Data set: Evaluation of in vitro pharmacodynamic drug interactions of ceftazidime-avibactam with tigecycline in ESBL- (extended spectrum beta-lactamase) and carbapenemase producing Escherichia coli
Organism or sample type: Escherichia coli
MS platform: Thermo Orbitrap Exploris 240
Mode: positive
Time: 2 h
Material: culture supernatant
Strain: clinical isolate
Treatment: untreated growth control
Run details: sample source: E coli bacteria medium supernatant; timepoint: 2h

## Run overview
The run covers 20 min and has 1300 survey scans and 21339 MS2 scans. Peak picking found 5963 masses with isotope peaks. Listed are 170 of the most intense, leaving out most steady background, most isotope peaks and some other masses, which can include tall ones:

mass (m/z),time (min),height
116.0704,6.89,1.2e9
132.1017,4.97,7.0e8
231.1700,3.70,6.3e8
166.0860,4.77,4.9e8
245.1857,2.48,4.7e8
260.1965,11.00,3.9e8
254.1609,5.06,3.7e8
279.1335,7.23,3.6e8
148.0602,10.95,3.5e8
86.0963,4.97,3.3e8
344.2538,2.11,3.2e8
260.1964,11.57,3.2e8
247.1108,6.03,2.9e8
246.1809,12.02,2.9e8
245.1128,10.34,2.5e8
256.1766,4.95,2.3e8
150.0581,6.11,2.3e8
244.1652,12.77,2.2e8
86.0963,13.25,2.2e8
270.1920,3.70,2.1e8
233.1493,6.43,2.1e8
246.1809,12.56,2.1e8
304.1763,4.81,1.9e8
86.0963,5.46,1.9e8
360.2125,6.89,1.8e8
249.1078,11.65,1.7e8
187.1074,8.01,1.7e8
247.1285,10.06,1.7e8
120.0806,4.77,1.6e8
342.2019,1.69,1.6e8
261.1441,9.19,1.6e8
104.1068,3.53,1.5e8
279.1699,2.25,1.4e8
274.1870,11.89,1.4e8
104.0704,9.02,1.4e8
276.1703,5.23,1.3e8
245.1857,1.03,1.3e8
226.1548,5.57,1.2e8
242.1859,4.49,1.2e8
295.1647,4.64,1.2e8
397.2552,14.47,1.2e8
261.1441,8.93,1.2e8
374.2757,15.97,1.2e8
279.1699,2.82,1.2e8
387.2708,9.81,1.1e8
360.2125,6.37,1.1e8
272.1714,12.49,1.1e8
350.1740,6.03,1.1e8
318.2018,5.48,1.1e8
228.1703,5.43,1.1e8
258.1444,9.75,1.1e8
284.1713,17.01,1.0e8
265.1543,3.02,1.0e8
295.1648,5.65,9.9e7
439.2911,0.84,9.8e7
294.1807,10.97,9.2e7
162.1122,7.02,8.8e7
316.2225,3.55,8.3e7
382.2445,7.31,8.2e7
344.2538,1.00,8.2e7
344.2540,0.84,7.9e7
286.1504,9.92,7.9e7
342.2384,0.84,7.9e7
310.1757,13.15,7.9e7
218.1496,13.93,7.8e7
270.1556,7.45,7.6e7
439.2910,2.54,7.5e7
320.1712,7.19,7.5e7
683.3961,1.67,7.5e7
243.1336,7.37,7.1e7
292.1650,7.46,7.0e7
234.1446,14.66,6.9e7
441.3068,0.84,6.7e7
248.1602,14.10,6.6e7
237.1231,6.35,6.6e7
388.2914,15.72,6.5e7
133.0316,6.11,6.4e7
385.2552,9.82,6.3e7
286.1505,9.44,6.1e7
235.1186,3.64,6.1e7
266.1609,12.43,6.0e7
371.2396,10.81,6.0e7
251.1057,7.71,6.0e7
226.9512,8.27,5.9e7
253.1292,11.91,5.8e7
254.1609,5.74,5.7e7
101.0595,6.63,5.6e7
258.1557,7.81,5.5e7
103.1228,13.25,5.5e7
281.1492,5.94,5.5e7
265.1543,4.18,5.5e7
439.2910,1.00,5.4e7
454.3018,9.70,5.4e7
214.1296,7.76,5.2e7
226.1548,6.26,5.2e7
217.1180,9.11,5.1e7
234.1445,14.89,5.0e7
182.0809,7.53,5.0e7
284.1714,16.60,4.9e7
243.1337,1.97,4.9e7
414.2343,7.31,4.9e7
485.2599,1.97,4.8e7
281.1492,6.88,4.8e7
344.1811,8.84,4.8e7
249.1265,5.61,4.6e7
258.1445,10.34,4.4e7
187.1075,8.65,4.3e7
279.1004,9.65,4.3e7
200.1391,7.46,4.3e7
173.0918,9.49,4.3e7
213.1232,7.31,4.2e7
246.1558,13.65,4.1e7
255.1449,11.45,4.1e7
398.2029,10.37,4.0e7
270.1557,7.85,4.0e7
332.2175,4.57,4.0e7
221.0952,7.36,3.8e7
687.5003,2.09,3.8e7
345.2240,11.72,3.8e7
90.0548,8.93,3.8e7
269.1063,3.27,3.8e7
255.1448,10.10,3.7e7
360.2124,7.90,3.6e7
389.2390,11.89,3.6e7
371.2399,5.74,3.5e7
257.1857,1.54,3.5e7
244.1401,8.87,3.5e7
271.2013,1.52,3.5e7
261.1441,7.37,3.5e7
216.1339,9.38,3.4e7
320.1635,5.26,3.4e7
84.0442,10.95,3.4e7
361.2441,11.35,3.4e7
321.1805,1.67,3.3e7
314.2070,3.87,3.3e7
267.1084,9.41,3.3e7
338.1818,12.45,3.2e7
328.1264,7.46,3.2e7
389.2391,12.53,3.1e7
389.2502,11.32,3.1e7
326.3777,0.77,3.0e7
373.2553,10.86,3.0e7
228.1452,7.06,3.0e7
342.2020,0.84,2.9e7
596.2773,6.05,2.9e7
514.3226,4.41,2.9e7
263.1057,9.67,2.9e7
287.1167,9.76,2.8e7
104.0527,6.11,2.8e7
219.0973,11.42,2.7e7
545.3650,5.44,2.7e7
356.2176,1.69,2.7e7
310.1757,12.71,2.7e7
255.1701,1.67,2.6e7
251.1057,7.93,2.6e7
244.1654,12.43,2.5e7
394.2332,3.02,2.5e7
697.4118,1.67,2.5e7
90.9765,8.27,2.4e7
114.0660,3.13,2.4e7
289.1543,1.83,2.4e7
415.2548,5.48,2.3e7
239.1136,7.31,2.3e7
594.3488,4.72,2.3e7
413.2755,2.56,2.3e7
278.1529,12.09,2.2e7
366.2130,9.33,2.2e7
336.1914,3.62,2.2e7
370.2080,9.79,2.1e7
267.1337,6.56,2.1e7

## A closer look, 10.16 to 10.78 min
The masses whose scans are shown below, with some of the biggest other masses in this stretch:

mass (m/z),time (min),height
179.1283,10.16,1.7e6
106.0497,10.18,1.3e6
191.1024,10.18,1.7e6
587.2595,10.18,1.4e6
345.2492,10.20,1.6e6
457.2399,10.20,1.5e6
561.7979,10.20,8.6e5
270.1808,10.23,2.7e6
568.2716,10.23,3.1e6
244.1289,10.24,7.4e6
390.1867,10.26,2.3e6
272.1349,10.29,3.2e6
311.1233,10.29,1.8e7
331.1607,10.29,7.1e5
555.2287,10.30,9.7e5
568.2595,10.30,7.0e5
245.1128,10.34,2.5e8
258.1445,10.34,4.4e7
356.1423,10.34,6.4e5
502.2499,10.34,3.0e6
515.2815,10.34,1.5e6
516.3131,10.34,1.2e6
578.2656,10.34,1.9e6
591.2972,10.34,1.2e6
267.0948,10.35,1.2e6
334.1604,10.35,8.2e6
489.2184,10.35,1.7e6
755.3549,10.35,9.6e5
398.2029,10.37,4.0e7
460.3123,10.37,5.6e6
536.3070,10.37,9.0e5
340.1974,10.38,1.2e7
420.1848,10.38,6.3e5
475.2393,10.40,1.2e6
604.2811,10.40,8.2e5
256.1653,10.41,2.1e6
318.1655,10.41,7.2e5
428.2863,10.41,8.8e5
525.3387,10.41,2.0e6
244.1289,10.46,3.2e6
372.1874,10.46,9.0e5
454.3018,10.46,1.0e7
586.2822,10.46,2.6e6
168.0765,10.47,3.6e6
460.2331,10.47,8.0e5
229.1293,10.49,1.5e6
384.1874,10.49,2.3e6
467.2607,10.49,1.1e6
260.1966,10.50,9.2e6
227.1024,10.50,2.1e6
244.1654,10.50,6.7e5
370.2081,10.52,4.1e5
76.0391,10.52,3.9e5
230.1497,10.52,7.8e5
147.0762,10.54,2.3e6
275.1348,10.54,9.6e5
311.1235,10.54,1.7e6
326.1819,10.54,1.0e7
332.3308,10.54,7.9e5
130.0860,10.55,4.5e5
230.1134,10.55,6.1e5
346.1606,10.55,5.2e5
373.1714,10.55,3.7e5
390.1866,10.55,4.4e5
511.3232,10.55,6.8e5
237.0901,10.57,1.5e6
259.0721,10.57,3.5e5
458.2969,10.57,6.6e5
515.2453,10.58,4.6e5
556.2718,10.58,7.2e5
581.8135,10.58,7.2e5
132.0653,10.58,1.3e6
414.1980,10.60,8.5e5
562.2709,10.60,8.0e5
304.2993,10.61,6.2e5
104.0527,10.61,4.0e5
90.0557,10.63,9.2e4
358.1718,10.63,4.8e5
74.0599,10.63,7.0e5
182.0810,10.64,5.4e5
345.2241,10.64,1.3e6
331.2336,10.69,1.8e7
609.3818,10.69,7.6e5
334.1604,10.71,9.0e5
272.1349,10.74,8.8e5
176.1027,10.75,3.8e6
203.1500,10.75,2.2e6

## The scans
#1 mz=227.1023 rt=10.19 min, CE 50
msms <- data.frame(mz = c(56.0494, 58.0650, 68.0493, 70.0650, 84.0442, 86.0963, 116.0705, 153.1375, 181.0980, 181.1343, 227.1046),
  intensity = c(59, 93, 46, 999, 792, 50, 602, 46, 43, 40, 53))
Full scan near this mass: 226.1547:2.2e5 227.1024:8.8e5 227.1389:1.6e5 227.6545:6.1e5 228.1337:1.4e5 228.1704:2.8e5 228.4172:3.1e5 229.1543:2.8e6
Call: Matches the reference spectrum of PyroGlu-Pro. Formula C10H14N2O4, ion [M+H]+, structure O=C1CCC(C(=O)N2CCCC2C(=O)O)N1. Regioisomers cannot be ruled out by MS2. Belongs to Organic acids and derivatives > Carboxylic acids and derivatives.

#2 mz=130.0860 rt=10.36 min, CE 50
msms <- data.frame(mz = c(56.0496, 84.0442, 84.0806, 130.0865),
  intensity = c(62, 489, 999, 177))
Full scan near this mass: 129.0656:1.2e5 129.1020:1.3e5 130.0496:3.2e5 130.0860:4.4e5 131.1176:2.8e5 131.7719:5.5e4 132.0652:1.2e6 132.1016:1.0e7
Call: Composition C6H12NO2+; not identified further. Confidence 1.00. Likely class: Carboxylic acids and derivatives. Possibly formed in the source.

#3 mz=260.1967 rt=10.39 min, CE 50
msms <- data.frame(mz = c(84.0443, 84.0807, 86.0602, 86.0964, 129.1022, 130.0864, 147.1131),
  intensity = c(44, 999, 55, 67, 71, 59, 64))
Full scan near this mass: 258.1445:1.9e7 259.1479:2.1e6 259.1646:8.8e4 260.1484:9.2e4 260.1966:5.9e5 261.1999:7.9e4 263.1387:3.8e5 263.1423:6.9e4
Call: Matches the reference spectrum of H-Lys-Leu-OH. Formula C12H25N3O3, ion [M+H]+, structure C(=O)(NC(CC(C)C)C(=O)O)C(N)CCCCN. The spectrum does not separate it from Lysyl-Isoleucine (CCC(C)C(NC(=O)C(N)CCCCN)C(=O)O). (Organic acids and derivatives > Carboxylic acids and derivatives)

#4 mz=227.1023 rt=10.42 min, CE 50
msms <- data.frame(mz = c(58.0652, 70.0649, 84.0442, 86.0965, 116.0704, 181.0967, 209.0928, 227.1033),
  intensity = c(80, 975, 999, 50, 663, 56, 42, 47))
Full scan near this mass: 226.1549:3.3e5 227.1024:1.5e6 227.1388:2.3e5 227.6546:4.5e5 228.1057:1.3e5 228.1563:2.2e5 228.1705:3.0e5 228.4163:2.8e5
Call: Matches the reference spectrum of PyroGlu-Pro. Formula C10H14N2O4, ion [M+H]+, structure O=C1CCC(C(=O)N2CCCC2C(=O)O)N1.

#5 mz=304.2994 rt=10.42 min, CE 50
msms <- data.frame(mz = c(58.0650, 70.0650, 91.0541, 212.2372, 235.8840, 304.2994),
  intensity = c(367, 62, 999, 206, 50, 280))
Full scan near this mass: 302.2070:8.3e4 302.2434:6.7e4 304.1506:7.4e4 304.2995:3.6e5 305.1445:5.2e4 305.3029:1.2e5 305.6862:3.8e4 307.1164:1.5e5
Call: Composition C21H38N+; not identified further. Confidence 1.00. Likely class: Benzene and substituted derivatives.

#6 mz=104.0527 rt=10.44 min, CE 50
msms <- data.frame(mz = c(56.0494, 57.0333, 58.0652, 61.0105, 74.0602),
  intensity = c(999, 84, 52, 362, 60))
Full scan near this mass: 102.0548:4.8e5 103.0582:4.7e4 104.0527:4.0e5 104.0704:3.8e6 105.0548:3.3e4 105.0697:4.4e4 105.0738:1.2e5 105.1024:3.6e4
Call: Composition C4H10NS+; not identified further. Possibly formed in the source. Confidence 1.00.

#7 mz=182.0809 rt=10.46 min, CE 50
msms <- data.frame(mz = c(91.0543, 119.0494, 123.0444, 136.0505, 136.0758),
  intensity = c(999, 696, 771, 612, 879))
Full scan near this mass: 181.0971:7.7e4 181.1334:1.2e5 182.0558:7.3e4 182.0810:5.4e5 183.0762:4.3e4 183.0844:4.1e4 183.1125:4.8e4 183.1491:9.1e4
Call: Composition C9H12NO3+; not identified further. Confidence 1.00. Likely class: Carboxylic acids and derivatives.

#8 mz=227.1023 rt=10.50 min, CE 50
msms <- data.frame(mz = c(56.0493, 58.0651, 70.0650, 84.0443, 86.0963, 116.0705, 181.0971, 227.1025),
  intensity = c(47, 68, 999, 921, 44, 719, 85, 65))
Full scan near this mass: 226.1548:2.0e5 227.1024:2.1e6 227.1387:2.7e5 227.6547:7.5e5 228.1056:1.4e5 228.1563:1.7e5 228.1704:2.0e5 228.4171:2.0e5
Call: Neutral formula C10H14N2O4 ([M+H]+); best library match PyroGlu-Pro, SMILES O=C1CCC(C(=O)N2CCCC2C(=O)O)N1.

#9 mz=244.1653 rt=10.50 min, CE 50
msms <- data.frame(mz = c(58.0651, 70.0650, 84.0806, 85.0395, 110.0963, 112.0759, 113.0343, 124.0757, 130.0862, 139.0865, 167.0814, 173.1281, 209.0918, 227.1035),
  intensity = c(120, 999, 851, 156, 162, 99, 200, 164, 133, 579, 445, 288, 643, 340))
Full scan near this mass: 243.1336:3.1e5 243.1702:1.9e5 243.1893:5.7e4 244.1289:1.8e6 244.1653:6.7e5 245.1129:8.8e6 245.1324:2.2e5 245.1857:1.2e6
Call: C11H22N3O3+; most likely C11H21N3O3 as [M+H]+. No structure assigned. Confidence 0.92. Likely class: Carboxylic acids and derivatives. This scan alone may not settle the call. The spectrum may be mixed.
Possible structures for C11H21N3O3 [M+H]+ (probability):
  prolyllysine, NCCCCC(NC(=O)C1CCCN1)C(=O)O (13%)
  N6-Prolyl-Lysine, NC(CCCCNC(=O)C1CCCN1)C(=O)O (4%)
  other (83%)

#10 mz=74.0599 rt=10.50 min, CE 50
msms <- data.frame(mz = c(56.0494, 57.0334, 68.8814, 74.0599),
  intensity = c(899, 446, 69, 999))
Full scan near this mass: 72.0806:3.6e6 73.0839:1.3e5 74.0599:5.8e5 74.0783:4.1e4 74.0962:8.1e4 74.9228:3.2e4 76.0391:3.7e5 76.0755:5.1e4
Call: Neutral losses: NH3 to 57.0334, H2O to 56.0494. Composition C3H8NO+; not identified further. This scan alone may not settle the call. Confidence 0.97.
Possible structures for C3H7NO [M+H]+ (probability):
  2-aminoprop-2-en-1-ol, C=C(N)CO (25%)
  Propanamide, CCC(N)=O (11%)
  N-Methylacetamide, CNC(C)=O (8%)
  3-aminoprop-2-en-1-ol, NC=CCO (6%)
  other (50%)

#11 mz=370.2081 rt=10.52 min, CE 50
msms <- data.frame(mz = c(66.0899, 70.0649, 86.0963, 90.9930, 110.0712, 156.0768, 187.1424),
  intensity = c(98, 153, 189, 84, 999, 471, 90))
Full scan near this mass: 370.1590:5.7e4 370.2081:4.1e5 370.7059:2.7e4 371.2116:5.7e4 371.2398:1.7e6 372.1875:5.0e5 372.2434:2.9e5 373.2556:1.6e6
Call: C16H28N5O5+; most likely C16H27N5O5 as [M+H]+. No structure assigned. Confidence 0.99. Likely class: Polypeptides.

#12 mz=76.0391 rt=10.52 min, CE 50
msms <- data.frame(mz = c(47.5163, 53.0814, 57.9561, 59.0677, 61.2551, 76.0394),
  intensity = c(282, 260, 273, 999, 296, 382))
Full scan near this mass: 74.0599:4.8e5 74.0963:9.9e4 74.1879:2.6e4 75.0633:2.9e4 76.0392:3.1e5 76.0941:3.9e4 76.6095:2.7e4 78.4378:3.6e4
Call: Tentative composition C2H6NO2+. This scan alone may not settle the call. Much of the strong signal is not assigned to this ion.

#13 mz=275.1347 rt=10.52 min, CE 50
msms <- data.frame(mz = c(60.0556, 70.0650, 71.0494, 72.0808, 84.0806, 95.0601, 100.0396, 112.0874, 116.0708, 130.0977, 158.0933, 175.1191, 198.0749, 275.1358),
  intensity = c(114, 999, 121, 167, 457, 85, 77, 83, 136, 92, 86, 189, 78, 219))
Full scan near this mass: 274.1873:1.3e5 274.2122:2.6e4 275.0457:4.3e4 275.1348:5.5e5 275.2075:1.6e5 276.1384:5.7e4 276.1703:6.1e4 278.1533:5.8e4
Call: [M+H]+ of C10H18N4O5; a weak lead is 5-carbamimidamido-2-(3-carboxypropanoylamino)pentanoic acid, NC(N)=NCCCC(NC(=O)CCC(=O)O)C(=O)O or something close to it. Confidence 0.61.

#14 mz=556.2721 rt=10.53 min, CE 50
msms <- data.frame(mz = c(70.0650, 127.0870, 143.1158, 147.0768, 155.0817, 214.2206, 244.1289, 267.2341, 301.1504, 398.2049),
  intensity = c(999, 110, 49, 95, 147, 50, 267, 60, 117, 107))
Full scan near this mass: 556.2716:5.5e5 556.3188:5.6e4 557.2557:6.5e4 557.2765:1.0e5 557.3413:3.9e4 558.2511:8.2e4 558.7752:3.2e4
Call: C23H38N7O9+; most likely C23H37N7O9 as [M+H]+. No structure assigned. Confidence 0.98.
Possible structures for C23H37N7O9 [M+H]+ (probability):
  CC(O)C(NC(=O)CN)C(=O)N1CCCC1C(=O)NCC(=O)N1CCCC1C(=O)NC(CCC(N)=O)C(=O)O (11%)
  other (89%)

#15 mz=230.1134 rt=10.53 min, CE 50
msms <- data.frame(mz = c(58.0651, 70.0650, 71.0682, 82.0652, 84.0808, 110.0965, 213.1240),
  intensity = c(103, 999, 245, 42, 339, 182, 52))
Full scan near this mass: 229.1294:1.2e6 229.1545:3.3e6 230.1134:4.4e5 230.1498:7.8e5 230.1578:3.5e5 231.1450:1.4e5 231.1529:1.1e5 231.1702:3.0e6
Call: [M+H]+ of C9H15N3O4; a weak lead is prolylasparagine, NC(=O)CC(NC(=O)C1CCCN1)C(=O)O or something close to it. Confidence 0.52. The spectrum may be mixed.

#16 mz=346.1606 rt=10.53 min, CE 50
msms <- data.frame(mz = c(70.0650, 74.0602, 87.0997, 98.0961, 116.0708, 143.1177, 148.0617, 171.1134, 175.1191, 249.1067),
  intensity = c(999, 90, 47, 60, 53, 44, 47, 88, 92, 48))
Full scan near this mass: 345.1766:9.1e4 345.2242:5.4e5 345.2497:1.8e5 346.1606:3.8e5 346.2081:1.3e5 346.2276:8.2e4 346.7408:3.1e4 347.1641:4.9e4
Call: [M+H]+ of C14H23N3O7; a weak lead is Pro-Thr-Glu, CC(O)C(NC(=O)C1CCCN1)C(=O)NC(CCC(=O)O)C(=O)O or something close to it. Confidence 0.52.
Possible structures for C14H23N3O7 [M+H]+ (probability):
  Pro-Thr-Glu, CC(O)C(NC(=O)C1CCCN1)C(=O)NC(CCC(=O)O)C(=O)O (18%)
  other (82%)

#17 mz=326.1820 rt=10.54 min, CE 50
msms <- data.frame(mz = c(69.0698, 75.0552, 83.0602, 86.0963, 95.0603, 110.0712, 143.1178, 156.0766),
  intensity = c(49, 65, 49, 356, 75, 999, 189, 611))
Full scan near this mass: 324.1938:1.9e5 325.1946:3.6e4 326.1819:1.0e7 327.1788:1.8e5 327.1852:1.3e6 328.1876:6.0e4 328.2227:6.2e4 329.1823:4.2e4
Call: [M+H]+ of C14H23N5O4; a weak lead is CCC(C)C(NC(=O)CN)C(=O)NC(Cc1cnc[nH]1)C(=O)O or something close to it. Confidence 0.52. Likely class: Polypeptides.
Possible structures for C14H23N5O4 [M+H]+ (probability):
  CCC(C)C(NC(=O)CN)C(=O)NC(Cc1cnc[nH]1)C(=O)O (38%)
  CC(C)CC(NC(=O)CN)C(=O)NC(Cc1cnc[nH]1)C(=O)O (5%)
  other (57%)

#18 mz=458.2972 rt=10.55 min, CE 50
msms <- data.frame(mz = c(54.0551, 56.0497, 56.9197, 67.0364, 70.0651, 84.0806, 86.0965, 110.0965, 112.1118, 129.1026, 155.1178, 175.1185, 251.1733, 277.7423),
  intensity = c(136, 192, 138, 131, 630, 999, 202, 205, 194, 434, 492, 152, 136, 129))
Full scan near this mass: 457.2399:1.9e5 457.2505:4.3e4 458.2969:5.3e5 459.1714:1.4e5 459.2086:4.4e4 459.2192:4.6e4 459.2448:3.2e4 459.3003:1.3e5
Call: C21H40N5O6+; most likely C21H39N5O6 as [M+H]+. No structure assigned. This scan alone may not settle the call. Confidence 0.75.

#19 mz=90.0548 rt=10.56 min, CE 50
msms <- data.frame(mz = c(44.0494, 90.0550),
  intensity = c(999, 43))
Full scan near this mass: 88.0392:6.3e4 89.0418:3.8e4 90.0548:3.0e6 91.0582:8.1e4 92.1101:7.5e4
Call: Neutral losses: CH2O2 to 44.0494. Composition C3H8NO2+; not identified further. Confidence 1.00. Likely class: Carboxylic acids and derivatives. Possibly formed in the source.

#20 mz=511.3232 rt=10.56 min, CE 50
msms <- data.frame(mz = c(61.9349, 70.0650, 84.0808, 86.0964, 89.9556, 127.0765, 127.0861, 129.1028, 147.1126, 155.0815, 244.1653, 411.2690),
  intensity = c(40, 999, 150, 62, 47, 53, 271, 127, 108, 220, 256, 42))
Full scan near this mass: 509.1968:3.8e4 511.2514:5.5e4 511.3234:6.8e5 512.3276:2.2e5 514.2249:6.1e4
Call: C24H43N6O6+; most likely C24H42N6O6 as [M+H]+. No structure assigned. Confidence 0.99. Likely class: Polypeptides.
Possible structures for C24H42N6O6 [M+H]+ (probability):
  CC(C)CC(NC(=O)C1CCCN1C(=O)CN)C(=O)N1CCCC1C(=O)NC(CCCCN)C(=O)O (in silico) (13%)
  CCC(C)C(NC(=O)C1CCCN1C(=O)CN)C(=O)N1CCCC1C(=O)NC(CCCCN)C(=O)O (in silico) (5%)
  other (82%)

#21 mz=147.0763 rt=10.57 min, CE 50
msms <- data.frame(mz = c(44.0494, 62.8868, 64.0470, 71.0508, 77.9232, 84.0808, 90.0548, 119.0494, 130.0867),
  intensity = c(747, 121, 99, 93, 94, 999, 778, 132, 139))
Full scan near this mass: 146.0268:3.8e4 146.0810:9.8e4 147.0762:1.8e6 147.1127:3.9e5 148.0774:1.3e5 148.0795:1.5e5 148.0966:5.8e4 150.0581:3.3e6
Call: Composition C5H11N2O3+; not identified further. Confidence 1.00. Likely class: Carboxylic acids and derivatives.

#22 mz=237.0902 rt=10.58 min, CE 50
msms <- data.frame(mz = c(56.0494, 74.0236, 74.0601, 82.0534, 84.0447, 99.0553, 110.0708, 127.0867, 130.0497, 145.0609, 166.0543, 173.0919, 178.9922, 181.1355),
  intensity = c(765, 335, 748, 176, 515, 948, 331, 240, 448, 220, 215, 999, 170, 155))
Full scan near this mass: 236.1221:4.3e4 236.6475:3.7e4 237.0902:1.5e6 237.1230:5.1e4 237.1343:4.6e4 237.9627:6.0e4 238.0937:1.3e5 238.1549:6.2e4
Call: C8H17N2O4S+; most likely C8H16N2O4S as [M+H]+. No structure assigned. Confidence 0.92.
Possible structures for C8H16N2O4S [M+H]+ (probability):
  2-(2-aminopropanoylamino)-4-methylsulfinylbutanoic acid, CC(N)C(=O)NC(CCS(C)=O)C(=O)O (17%)
  CC(NC(=O)C(N)CCS(C)=O)C(=O)O (in silico) (5%)
  other (78%)

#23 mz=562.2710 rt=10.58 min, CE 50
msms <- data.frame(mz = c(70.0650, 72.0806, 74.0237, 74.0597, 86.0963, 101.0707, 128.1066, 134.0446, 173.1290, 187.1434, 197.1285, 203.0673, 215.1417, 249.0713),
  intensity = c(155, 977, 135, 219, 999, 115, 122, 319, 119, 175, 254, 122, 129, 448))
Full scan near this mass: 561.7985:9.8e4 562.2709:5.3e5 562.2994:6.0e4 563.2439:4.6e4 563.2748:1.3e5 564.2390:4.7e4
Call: Composition C23H40N5O11+; not identified further. Confidence 0.98.

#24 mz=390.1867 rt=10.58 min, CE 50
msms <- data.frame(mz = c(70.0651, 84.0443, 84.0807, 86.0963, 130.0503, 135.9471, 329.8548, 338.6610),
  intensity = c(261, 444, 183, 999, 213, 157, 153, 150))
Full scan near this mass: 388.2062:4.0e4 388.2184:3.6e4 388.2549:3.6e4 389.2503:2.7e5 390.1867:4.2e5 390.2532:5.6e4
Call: C16H28N3O8+; most likely C16H27N3O8 as [M+H]+. No structure assigned. Confidence 0.96.
Possible structures for C16H27N3O8 [M+H]+ (probability):
  Leu-Glu-Glu, CC(C)CC(N)C(=O)NC(CCC(=O)O)C(=O)NC(CCC(=O)O)C(=O)O (17%)
  Ile-Glu-Glu, CCC(C)C(N)C(=O)NC(CCC(=O)O)C(=O)NC(CCC(=O)O)C(=O)O (8%)
  other (75%)

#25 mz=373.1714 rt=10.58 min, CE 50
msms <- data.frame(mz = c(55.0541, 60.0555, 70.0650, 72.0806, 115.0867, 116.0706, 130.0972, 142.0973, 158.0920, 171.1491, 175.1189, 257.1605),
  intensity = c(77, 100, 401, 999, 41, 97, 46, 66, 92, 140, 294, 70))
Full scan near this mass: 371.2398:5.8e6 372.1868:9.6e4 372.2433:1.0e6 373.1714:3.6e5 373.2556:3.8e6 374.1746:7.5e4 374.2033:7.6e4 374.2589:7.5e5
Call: By mass alone: 171.1491 C9H19N2O+, 158.0920 C6H12N3O2+, 116.0706 C5H10NO2+, 72.0806 C4H10N+, 70.0650 C4H8N+. Tentative formulas, best first: C15H25N4O7+, score 0.74. Top candidate: [M+H]+ of C15H24N4O7. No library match. The spectrum may be mixed.

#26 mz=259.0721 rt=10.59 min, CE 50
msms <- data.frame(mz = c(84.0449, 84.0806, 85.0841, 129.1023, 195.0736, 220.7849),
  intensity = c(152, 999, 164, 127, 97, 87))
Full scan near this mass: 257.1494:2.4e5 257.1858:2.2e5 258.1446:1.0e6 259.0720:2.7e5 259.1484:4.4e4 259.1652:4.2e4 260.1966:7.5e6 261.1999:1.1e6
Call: Appears at about the same time as scan 22, and together they fit one molecule, C8H16N2O4S, as [M+H]+ there and [M+Na]+ here. That would make the ion C8H16N2NaO4S+.

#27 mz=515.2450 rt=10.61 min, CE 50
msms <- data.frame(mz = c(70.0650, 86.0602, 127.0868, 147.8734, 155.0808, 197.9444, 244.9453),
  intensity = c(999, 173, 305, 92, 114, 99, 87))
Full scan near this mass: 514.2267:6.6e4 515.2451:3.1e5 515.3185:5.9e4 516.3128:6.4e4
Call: Tentative composition C21H35N6O9+. This ion alone may not settle the call. Confidence 0.67.

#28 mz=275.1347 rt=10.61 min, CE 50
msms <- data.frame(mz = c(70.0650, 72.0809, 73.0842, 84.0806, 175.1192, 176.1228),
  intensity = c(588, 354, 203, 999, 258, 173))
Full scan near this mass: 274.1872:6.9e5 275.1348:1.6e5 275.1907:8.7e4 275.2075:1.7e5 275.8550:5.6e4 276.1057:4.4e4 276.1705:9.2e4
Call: [M+H]+ of C10H18N4O5; a weak lead is 5-carbamimidamido-2-(3-carboxypropanoylamino)pentanoic acid, NC(N)=NCCCC(NC(=O)CCC(=O)O)C(=O)O or something close to it. Confidence 0.57. Likely class: Carboxylic acids and derivatives. This scan alone may not settle the call. The spectrum may be mixed.

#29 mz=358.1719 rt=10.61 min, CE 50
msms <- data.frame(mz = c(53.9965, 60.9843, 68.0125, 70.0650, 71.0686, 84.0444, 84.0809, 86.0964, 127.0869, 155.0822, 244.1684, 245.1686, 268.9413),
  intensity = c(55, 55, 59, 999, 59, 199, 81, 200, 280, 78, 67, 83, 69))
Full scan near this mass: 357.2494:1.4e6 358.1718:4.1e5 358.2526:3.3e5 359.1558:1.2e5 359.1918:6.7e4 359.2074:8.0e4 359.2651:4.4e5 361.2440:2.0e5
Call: C14H24N5O6+; most likely C14H23N5O6 as [M+H]+. No structure assigned. Confidence 0.96.

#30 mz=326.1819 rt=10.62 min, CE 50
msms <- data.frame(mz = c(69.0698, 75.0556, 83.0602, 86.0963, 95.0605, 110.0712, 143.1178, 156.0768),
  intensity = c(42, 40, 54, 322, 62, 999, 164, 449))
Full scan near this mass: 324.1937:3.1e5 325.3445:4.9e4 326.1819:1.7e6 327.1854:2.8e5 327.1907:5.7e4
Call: [M+H]+ of C14H23N5O4; a weak lead is CCC(C)C(NC(=O)CN)C(=O)NC(Cc1cnc[nH]1)C(=O)O or something close to it. Confidence 0.52. Likely class: Polypeptides.
Possible structures for C14H23N5O4 [M+H]+ (probability):
  CCC(C)C(NC(=O)CN)C(=O)NC(Cc1cnc[nH]1)C(=O)O (38%)
  CC(C)CC(NC(=O)CN)C(=O)NC(Cc1cnc[nH]1)C(=O)O (5%)
  other (57%)

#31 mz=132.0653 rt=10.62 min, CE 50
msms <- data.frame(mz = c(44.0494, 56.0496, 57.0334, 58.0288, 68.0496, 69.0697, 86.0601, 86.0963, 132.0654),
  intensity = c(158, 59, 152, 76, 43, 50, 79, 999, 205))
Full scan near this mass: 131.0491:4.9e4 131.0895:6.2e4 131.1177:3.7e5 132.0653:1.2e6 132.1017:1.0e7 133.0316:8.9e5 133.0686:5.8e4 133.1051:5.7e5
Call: Composition C5H10NO3+; not identified further. Much of the strong signal is not assigned to this ion. The spectrum may be mixed.

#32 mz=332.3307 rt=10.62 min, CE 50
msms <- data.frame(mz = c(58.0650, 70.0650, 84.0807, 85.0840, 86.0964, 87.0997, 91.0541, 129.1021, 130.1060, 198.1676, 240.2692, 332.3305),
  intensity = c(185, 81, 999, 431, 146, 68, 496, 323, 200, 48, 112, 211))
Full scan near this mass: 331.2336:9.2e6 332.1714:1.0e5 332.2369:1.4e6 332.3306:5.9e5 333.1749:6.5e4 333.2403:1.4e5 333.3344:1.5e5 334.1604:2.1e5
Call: Likely Benzyl-dimethyl-tetradecylammonium, CCCCCCCCCCCCCC[N+](C)(C)Cc1ccccc1 or a close isomer (C23H42N, [M]+). Confidence 0.87. Likely class: Benzene and substituted derivatives. The spectrum may be mixed.

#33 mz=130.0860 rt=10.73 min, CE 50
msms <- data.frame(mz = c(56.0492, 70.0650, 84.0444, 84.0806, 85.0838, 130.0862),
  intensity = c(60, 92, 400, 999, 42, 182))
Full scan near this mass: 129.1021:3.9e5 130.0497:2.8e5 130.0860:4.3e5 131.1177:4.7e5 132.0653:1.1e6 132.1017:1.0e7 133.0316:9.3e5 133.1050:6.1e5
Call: Composition C6H12NO2+; not identified further. Confidence 1.00. Likely class: Carboxylic acids and derivatives.

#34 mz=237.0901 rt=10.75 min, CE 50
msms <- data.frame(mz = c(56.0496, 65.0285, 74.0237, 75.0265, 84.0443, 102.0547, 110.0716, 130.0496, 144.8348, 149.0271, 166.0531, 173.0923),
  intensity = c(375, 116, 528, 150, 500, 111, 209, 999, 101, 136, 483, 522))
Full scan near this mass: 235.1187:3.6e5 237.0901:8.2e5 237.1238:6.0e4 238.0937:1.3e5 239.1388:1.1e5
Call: C8H17N2O4S+; most likely C8H16N2O4S as [M+H]+. No structure assigned. Confidence 0.99. Likely class: Carboxylic acids and derivatives.
Possible structures for C8H16N2O4S [M+H]+ (probability):
  2-(2-aminopropanoylamino)-4-methylsulfinylbutanoic acid, CC(N)C(=O)NC(CCS(C)=O)C(=O)O (28%)
  other (72%)

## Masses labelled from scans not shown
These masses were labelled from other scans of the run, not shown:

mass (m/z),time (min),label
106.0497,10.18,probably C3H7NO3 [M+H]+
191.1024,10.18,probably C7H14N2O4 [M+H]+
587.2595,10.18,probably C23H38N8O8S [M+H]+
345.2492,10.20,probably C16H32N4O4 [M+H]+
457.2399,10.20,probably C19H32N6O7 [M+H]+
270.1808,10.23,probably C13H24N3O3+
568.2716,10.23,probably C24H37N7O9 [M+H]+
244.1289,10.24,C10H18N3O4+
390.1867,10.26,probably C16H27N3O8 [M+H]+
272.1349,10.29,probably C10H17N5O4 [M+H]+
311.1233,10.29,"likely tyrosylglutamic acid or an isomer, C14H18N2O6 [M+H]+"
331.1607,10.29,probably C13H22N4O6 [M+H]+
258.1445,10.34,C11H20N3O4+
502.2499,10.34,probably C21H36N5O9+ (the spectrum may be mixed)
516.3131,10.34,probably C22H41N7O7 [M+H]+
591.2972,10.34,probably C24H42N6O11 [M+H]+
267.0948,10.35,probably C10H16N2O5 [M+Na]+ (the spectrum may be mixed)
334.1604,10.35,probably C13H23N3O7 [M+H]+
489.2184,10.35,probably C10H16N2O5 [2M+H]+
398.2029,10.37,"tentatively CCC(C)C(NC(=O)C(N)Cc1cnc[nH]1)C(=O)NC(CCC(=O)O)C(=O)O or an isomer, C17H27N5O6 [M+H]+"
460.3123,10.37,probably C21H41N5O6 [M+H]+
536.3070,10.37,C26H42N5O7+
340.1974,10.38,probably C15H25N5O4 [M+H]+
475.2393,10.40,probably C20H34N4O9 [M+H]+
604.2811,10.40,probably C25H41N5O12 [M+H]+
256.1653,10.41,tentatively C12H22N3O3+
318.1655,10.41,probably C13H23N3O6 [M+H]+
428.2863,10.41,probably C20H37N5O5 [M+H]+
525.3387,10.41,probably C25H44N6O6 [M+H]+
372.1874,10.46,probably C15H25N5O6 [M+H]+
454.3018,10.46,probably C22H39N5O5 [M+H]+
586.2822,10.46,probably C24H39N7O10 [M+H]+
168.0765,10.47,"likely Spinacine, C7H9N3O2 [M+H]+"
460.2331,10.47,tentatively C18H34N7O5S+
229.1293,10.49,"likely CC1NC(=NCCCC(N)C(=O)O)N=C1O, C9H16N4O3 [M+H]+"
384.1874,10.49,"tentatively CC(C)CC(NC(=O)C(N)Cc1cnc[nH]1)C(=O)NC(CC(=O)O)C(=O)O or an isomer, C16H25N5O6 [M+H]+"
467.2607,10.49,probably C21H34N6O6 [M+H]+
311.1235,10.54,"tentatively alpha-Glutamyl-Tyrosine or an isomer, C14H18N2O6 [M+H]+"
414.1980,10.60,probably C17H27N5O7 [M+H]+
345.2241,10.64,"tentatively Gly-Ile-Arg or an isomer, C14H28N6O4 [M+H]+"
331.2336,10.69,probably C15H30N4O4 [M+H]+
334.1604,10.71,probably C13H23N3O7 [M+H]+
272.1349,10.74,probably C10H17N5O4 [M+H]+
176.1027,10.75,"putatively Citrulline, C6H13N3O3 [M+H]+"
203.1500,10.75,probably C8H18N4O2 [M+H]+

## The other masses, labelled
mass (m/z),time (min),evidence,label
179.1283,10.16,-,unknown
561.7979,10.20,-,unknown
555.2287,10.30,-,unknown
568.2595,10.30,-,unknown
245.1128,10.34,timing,probably [M+H]+ of the molecule that gives 267.0948 (C10H16N2O5)
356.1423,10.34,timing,probably [M+Na]+ of the molecule that gives 334.1604 (C13H23N3O7)
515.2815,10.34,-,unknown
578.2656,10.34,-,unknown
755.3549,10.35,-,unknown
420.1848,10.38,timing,probably [M+Na]+ of the molecule that gives 398.2029 (C17H27N5O6)
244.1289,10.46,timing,probably [M+NH4]+ of the molecule that gives 227.1024 (putatively PyroGlu-Pro)
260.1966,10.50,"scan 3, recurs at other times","putatively H-Lys-Leu-OH or an isomer, C12H25N3O3 [M+H]+ (perhaps background, or a peak's tail)"
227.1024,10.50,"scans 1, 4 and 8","putatively PyroGlu-Pro, C10H14N2O4 [M+H]+"
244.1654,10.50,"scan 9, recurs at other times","probably C11H21N3O3 [M+H]+ (the spectrum may be mixed) (perhaps background, or a peak's tail)"
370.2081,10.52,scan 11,probably C16H27N5O5 [M+H]+
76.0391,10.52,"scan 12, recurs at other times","tentatively C2H6NO2+ (the spectrum may be mixed) (perhaps background, or a peak's tail)"
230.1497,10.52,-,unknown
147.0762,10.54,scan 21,C5H11N2O3+
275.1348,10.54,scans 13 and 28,"tentatively 5-carbamimidamido-2-(3-carboxypropanoylamino)pentanoic acid or an isomer, C10H18N4O5 [M+H]+"
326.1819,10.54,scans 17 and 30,"tentatively CCC(C)C(NC(=O)CN)C(=O)NC(Cc1cnc[nH]1)C(=O)O or an isomer, C14H23N5O4 [M+H]+"
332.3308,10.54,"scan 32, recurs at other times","likely Benzyl-dimethyl-tetradecylammonium or an isomer, C23H42N [M]+ (the spectrum may be mixed), usually a lab contaminant (perhaps background, or a peak's tail)"
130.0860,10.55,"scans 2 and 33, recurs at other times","C6H12NO2+ (perhaps background, or a peak's tail)"
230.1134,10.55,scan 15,"tentatively prolylasparagine or an isomer, C9H15N3O4 [M+H]+ (the spectrum may be mixed)"
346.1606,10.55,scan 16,"tentatively Pro-Thr-Glu or an isomer, C14H23N3O7 [M+H]+"
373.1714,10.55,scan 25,unknown
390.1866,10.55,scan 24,probably C16H27N3O8 [M+H]+
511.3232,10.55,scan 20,probably C24H42N6O6 [M+H]+
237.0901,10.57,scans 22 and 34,probably C8H16N2O4S [M+H]+
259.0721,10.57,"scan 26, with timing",probably [M+Na]+ of the molecule that gives 237.0901 (C8H16N2O4S)
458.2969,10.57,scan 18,probably C21H39N5O6 [M+H]+
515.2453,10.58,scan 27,tentatively C21H35N6O9+
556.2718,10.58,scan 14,probably C23H37N7O9 [M+H]+
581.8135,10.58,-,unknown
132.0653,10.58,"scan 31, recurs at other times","probably C5H10NO3+ (the spectrum may be mixed) (perhaps background, or a peak's tail)"
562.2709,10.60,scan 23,C23H40N5O11+
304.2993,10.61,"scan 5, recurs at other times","C21H38N+ (perhaps background, or a peak's tail)"
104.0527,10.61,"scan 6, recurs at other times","C4H10NS+ (perhaps background, or a peak's tail)"
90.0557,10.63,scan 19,C3H8NO2+
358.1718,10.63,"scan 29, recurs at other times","probably C14H23N5O6 [M+H]+ (perhaps background, or a peak's tail)"
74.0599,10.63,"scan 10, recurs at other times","probably C3H8NO+ (perhaps background, or a peak's tail)"
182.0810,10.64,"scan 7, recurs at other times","C9H12NO3+ (perhaps background, or a peak's tail)"
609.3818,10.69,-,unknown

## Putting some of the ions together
- At 10.35 min, 2 masses probably come from one molecule, C13H23N3O7: 334.1604 [M+H]+ and 356.1423 [M+Na]+.
- At 10.35 min, 2 masses probably come from one molecule, C10H16N2O5: 267.0948 [M+Na]+ and 245.1128 [M+H]+.
- At 10.37 min, 2 masses probably come from one molecule, tentatively CCC(C)C(NC(=O)C(N)Cc1cnc[nH]1)C(=O)NC(CCC(=O)O)C(=O)O or an isomer (C17H27N5O6): 398.2029 [M+H]+ and 420.1848 [M+Na]+.
- At 10.50 min, 2 masses probably come from one molecule, putatively PyroGlu-Pro (C10H14N2O4): 227.1024 [M+H]+ and 244.1289 [M+NH4]+.
- At 10.57 min, 2 masses probably come from one molecule, C8H16N2O4S: 237.0901 [M+H]+ and 259.0721 [M+Na]+.